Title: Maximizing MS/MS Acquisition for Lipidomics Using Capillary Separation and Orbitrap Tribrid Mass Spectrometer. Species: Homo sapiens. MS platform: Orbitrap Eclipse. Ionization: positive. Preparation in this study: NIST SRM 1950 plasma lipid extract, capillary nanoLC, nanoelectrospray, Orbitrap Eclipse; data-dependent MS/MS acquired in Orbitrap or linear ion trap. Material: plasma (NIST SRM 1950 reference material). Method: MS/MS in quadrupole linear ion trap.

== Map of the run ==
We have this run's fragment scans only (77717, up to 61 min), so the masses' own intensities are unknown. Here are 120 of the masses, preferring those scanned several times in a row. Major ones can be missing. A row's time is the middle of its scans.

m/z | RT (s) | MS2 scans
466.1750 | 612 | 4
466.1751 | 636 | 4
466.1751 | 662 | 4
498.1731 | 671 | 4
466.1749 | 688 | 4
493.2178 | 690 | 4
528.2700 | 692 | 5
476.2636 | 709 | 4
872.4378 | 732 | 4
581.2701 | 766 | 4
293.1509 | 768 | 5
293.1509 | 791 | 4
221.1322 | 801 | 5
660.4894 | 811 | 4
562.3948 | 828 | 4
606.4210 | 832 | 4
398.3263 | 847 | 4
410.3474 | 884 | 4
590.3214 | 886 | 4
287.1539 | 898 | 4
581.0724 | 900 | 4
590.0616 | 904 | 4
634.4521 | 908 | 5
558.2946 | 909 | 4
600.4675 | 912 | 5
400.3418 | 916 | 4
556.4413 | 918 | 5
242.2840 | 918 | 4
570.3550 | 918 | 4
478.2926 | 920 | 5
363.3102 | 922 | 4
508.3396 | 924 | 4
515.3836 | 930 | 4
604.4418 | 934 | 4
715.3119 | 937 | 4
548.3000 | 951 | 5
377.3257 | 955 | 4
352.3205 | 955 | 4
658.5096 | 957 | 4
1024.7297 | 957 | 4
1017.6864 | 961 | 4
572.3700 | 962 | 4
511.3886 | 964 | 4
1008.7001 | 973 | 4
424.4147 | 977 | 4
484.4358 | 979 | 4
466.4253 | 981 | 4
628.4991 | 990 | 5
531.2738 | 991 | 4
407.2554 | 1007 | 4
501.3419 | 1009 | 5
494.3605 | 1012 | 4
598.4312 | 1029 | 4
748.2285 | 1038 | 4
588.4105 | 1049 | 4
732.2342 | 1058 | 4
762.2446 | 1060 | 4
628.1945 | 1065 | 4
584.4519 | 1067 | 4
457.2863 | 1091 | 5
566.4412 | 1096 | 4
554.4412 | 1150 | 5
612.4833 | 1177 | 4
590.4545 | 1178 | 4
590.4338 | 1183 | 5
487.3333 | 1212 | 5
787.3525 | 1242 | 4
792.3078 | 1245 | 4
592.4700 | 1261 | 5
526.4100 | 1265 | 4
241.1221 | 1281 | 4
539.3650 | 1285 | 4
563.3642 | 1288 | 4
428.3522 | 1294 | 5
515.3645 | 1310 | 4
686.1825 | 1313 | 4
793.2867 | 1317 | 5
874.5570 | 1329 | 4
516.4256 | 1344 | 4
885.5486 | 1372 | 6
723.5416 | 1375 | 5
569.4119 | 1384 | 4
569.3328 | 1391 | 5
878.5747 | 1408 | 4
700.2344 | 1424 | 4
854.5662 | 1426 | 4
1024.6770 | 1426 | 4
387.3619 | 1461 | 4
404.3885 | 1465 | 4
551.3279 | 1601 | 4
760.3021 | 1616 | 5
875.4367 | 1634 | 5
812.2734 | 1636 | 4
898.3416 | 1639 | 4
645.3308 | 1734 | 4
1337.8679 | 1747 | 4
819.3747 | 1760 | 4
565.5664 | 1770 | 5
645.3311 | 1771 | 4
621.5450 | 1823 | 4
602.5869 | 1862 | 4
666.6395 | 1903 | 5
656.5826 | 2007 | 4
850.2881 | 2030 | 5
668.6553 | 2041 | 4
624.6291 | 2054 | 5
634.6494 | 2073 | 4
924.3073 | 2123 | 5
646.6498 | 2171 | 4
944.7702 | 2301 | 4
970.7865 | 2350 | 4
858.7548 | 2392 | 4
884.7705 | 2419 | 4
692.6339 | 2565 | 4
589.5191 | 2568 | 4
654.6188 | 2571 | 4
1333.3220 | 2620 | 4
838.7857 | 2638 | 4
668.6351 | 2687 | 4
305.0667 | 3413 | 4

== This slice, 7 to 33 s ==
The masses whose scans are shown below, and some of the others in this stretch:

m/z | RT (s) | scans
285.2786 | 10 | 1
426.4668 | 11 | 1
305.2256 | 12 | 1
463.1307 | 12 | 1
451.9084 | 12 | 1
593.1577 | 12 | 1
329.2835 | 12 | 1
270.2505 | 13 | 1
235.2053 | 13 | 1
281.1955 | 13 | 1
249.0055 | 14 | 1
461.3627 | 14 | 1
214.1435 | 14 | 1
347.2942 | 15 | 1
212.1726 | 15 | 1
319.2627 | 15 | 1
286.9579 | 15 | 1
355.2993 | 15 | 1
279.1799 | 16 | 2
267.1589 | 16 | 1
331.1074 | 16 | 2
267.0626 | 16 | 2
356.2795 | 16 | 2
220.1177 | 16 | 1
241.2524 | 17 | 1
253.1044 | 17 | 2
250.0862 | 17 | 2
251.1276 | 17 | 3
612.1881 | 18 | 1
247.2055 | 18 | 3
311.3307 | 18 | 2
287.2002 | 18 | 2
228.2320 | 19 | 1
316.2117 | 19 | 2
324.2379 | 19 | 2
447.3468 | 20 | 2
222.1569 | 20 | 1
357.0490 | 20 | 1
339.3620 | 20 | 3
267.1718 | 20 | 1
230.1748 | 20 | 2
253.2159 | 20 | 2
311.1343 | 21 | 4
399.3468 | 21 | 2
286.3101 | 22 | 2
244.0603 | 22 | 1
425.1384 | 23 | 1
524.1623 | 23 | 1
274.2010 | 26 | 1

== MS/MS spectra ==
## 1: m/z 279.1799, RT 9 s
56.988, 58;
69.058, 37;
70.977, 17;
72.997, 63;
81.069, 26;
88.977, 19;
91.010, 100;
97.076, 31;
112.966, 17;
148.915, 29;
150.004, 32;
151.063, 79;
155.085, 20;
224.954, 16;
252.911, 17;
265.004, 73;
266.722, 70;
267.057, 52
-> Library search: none. No confident formula.

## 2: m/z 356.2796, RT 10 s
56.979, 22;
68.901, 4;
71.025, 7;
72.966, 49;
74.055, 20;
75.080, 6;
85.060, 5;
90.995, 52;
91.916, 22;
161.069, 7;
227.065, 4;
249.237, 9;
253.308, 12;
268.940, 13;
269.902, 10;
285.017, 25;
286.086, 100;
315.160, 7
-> Ion formula probably C20H38NO4+. Much of the strong signal is not assigned to this ion.

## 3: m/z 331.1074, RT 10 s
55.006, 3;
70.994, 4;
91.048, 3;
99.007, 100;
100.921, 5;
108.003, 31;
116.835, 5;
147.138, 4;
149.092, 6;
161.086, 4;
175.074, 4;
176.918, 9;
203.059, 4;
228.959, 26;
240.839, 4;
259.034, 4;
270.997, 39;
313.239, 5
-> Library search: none. No confident formula.

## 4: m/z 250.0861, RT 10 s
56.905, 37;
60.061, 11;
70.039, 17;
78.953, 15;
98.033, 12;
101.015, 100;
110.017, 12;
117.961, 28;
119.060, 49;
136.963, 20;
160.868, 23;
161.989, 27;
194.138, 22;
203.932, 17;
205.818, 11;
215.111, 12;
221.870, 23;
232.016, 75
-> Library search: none. No confident formula.

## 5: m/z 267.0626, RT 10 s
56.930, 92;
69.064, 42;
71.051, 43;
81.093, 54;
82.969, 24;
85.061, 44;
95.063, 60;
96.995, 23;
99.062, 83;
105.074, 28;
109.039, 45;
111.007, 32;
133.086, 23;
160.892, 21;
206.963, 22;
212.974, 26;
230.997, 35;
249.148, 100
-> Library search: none. No confident formula.

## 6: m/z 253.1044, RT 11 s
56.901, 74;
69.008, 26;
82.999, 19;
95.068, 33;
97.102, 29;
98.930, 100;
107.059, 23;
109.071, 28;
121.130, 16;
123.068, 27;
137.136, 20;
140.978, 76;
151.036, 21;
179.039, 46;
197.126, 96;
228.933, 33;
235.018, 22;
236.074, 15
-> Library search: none. No confident formula.

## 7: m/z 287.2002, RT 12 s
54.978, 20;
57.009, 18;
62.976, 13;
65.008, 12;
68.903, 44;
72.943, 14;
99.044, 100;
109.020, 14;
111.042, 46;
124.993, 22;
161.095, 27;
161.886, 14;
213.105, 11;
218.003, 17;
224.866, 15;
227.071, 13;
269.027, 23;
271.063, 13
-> Ion formula probably C19H27O2+. Much of the strong signal is not assigned to this ion.

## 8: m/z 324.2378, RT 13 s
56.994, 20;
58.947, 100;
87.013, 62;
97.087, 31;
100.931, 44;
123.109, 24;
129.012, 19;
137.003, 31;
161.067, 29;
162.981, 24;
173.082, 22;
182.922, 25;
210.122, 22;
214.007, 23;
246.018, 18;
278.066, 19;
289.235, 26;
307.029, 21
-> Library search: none. No confident formula.

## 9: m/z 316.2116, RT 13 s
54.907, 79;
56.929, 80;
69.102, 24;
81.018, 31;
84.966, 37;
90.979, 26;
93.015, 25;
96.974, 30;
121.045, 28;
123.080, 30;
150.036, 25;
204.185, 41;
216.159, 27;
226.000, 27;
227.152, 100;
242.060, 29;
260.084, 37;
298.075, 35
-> Ion formula probably C16H30NO5+. Much of the strong signal is not assigned to this ion.

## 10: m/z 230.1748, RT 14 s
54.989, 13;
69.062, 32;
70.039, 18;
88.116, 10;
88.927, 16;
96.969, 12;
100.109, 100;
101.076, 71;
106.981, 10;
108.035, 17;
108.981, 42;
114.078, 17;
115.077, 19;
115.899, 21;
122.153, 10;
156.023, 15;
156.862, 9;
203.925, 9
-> Ion formula probably C12H24NO3+. Much of the strong signal is not assigned to this ion.

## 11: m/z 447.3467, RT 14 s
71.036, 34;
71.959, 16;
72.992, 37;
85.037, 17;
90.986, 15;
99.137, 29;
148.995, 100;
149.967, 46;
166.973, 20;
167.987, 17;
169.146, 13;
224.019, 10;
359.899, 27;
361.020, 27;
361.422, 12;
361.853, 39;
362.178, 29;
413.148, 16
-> Ion formula probably C28H47O4+. Much of the strong signal is not assigned to this ion.

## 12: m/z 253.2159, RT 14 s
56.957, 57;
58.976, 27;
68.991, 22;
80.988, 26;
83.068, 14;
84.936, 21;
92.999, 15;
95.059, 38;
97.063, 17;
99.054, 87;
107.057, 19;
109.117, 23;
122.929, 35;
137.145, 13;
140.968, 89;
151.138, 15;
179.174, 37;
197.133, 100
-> Ion formula probably C16H29O2+. A better scan would help confirm this. Much of the strong signal is not assigned to this ion.

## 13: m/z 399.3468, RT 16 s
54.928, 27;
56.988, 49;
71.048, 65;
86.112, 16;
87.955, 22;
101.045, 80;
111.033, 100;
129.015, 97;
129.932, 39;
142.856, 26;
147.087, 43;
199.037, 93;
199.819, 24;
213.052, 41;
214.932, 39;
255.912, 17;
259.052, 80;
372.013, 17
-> Ion formula C24H47O4+; adduct and structure open. A better scan would help confirm this. Much of the strong signal is not assigned to this ion.

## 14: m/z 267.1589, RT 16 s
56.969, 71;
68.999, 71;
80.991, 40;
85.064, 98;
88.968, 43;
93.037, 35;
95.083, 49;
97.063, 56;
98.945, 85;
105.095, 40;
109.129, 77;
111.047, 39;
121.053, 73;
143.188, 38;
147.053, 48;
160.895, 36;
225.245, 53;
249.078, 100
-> Ion formula probably C15H23O4+. Much of the strong signal is not assigned to this ion.

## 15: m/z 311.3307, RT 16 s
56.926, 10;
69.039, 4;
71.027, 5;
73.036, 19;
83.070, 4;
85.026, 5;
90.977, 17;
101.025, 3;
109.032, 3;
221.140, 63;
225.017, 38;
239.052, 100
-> Likely siloxane background ion. A better scan would help confirm this.

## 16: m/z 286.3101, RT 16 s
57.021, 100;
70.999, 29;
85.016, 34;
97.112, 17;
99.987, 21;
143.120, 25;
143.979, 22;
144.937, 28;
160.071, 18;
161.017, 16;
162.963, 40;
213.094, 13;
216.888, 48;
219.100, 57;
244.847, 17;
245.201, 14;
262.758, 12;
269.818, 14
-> Ion formula probably C18H40NO+. Much of the strong signal is not assigned to this ion.

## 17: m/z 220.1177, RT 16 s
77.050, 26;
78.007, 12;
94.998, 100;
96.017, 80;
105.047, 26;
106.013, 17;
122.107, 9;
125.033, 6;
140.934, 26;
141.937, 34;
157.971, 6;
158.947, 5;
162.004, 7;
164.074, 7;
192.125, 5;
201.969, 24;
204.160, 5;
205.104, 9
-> Ion formula probably C9H18NO5+. Much of the strong signal is not assigned to this ion.

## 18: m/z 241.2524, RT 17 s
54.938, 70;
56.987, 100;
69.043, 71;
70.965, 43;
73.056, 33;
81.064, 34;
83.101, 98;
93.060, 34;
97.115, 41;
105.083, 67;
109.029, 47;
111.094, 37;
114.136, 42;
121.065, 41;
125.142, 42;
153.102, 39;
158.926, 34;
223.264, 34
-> Ion formula probably C16H33O+. Much of the strong signal is not assigned to this ion.

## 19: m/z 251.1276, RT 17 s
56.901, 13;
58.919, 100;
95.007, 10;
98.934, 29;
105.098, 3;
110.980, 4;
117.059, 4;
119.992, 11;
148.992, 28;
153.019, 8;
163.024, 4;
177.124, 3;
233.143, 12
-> Ion formula C14H19O4+; adduct and structure open. A better scan would help confirm this. Much of the strong signal is not assigned to this ion.

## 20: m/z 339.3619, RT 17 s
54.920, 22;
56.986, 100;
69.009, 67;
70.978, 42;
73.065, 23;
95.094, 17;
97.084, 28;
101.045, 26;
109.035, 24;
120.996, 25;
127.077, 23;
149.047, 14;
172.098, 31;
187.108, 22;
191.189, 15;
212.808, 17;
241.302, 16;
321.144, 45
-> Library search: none. No confident formula.

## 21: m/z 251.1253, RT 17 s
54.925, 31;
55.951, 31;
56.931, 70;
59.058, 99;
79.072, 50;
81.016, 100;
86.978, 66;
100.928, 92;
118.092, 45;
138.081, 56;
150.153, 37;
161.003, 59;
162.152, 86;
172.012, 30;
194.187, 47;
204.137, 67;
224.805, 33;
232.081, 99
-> Ion formula probably C12H20NaO4+. Much of the strong signal is not assigned to this ion.

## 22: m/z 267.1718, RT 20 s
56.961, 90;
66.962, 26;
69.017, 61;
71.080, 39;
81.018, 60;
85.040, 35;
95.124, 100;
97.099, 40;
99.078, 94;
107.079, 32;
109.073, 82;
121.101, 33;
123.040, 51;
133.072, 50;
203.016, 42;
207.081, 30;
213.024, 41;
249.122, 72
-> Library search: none. No confident formula.

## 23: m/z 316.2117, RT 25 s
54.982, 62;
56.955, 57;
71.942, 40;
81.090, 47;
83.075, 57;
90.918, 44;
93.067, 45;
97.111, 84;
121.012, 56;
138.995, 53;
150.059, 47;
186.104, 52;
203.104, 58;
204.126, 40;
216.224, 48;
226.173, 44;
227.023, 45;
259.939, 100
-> Ion formula probably C16H30NO5+. A better scan would help confirm this. Much of the strong signal is not assigned to this ion.

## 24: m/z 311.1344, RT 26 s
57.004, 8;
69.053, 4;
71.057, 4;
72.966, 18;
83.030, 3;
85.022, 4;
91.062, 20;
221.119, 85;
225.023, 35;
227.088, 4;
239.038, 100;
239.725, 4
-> Likely siloxane background ion. A better scan would help confirm this.

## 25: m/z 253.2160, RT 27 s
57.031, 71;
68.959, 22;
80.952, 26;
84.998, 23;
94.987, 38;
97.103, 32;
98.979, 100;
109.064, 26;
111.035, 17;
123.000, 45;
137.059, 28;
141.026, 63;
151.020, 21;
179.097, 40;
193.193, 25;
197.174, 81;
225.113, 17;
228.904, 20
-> Ion formula probably C16H29O2+. Much of the strong signal is not assigned to this ion.

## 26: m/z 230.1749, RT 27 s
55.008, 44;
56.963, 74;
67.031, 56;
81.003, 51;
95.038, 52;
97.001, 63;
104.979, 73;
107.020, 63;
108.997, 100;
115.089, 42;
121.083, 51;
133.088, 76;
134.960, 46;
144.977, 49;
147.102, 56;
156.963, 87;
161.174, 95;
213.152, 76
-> Ion formula probably C12H24NO3+. Much of the strong signal is not assigned to this ion.

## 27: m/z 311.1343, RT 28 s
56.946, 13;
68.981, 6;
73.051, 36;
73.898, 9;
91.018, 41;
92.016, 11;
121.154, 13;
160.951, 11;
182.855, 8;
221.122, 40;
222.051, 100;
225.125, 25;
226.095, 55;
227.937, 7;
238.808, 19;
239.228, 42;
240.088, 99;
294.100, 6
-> Likely siloxane background ion. A better scan would help confirm this.

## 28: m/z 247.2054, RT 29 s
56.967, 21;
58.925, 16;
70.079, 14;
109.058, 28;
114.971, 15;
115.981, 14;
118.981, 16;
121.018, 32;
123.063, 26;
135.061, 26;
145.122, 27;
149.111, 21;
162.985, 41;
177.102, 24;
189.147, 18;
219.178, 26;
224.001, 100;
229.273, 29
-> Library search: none. No confident formula.

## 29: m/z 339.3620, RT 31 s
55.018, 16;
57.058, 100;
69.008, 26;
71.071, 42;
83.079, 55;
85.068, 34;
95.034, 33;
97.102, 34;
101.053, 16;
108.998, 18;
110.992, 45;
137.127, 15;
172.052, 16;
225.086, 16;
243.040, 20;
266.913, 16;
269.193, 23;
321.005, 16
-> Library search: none. No confident formula.

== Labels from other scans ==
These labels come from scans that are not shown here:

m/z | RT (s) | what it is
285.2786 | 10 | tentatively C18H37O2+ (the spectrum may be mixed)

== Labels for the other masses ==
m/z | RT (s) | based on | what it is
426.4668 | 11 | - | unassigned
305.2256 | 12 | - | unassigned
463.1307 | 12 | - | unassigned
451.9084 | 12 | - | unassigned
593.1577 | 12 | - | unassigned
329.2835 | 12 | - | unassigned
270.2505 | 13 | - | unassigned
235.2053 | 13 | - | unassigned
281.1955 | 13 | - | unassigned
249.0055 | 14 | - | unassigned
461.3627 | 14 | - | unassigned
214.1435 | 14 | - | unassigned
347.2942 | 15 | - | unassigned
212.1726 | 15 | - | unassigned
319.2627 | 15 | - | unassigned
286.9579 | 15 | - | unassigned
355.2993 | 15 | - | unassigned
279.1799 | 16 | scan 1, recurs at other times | unassigned (perhaps background, or a peak's tail)
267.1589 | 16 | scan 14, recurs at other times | tentatively C15H23O4+ (the spectrum may be mixed) (perhaps background, or a peak's tail)
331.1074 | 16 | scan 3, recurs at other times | unassigned (perhaps background, or a peak's tail)
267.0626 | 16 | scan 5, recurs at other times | unassigned (perhaps background, or a peak's tail)
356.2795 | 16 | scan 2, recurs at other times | tentatively C20H38NO4+ (the spectrum may be mixed) (perhaps background, or a peak's tail)
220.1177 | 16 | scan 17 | tentatively C9H18NO5+ (the spectrum may be mixed)
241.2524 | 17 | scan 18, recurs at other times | tentatively C16H33O+ (the spectrum may be mixed) (perhaps background, or a peak's tail)
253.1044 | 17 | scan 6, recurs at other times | unassigned (perhaps background, or a peak's tail)
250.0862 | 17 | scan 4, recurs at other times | unassigned (perhaps background, or a peak's tail)
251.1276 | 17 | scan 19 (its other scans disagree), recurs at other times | probably C14H19O4+ (the spectrum may be mixed) (perhaps background, or a peak's tail)
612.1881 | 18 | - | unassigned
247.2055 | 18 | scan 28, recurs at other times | unassigned (perhaps background, or a peak's tail)
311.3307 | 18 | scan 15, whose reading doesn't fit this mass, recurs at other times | unassigned (perhaps background, or a peak's tail)
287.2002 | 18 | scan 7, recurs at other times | tentatively C19H27O2+ (the spectrum may be mixed) (perhaps background, or a peak's tail)
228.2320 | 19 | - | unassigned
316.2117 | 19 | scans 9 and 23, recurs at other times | tentatively C16H30NO5+ (the spectrum may be mixed) (perhaps background, or a peak's tail)
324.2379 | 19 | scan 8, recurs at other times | unassigned (perhaps background, or a peak's tail)
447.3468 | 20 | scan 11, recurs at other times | tentatively C28H47O4+ (the spectrum may be mixed) (perhaps background, or a peak's tail)
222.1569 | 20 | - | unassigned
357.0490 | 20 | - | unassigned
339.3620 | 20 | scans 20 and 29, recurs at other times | unassigned (perhaps background, or a peak's tail)
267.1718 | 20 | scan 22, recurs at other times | unassigned (perhaps background, or a peak's tail)
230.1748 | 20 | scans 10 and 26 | tentatively C12H24NO3+ (the spectrum may be mixed)
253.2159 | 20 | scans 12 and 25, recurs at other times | tentatively C16H29O2+ (the spectrum may be mixed) (perhaps background, or a peak's tail)
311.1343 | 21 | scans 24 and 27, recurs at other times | probably a siloxane background ion (perhaps background, or a peak's tail)
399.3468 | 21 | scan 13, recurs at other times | probably C24H47O4+ (the spectrum may be mixed) (perhaps background, or a peak's tail)
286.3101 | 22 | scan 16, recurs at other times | tentatively C18H40NO+ (the spectrum may be mixed) (perhaps background, or a peak's tail)
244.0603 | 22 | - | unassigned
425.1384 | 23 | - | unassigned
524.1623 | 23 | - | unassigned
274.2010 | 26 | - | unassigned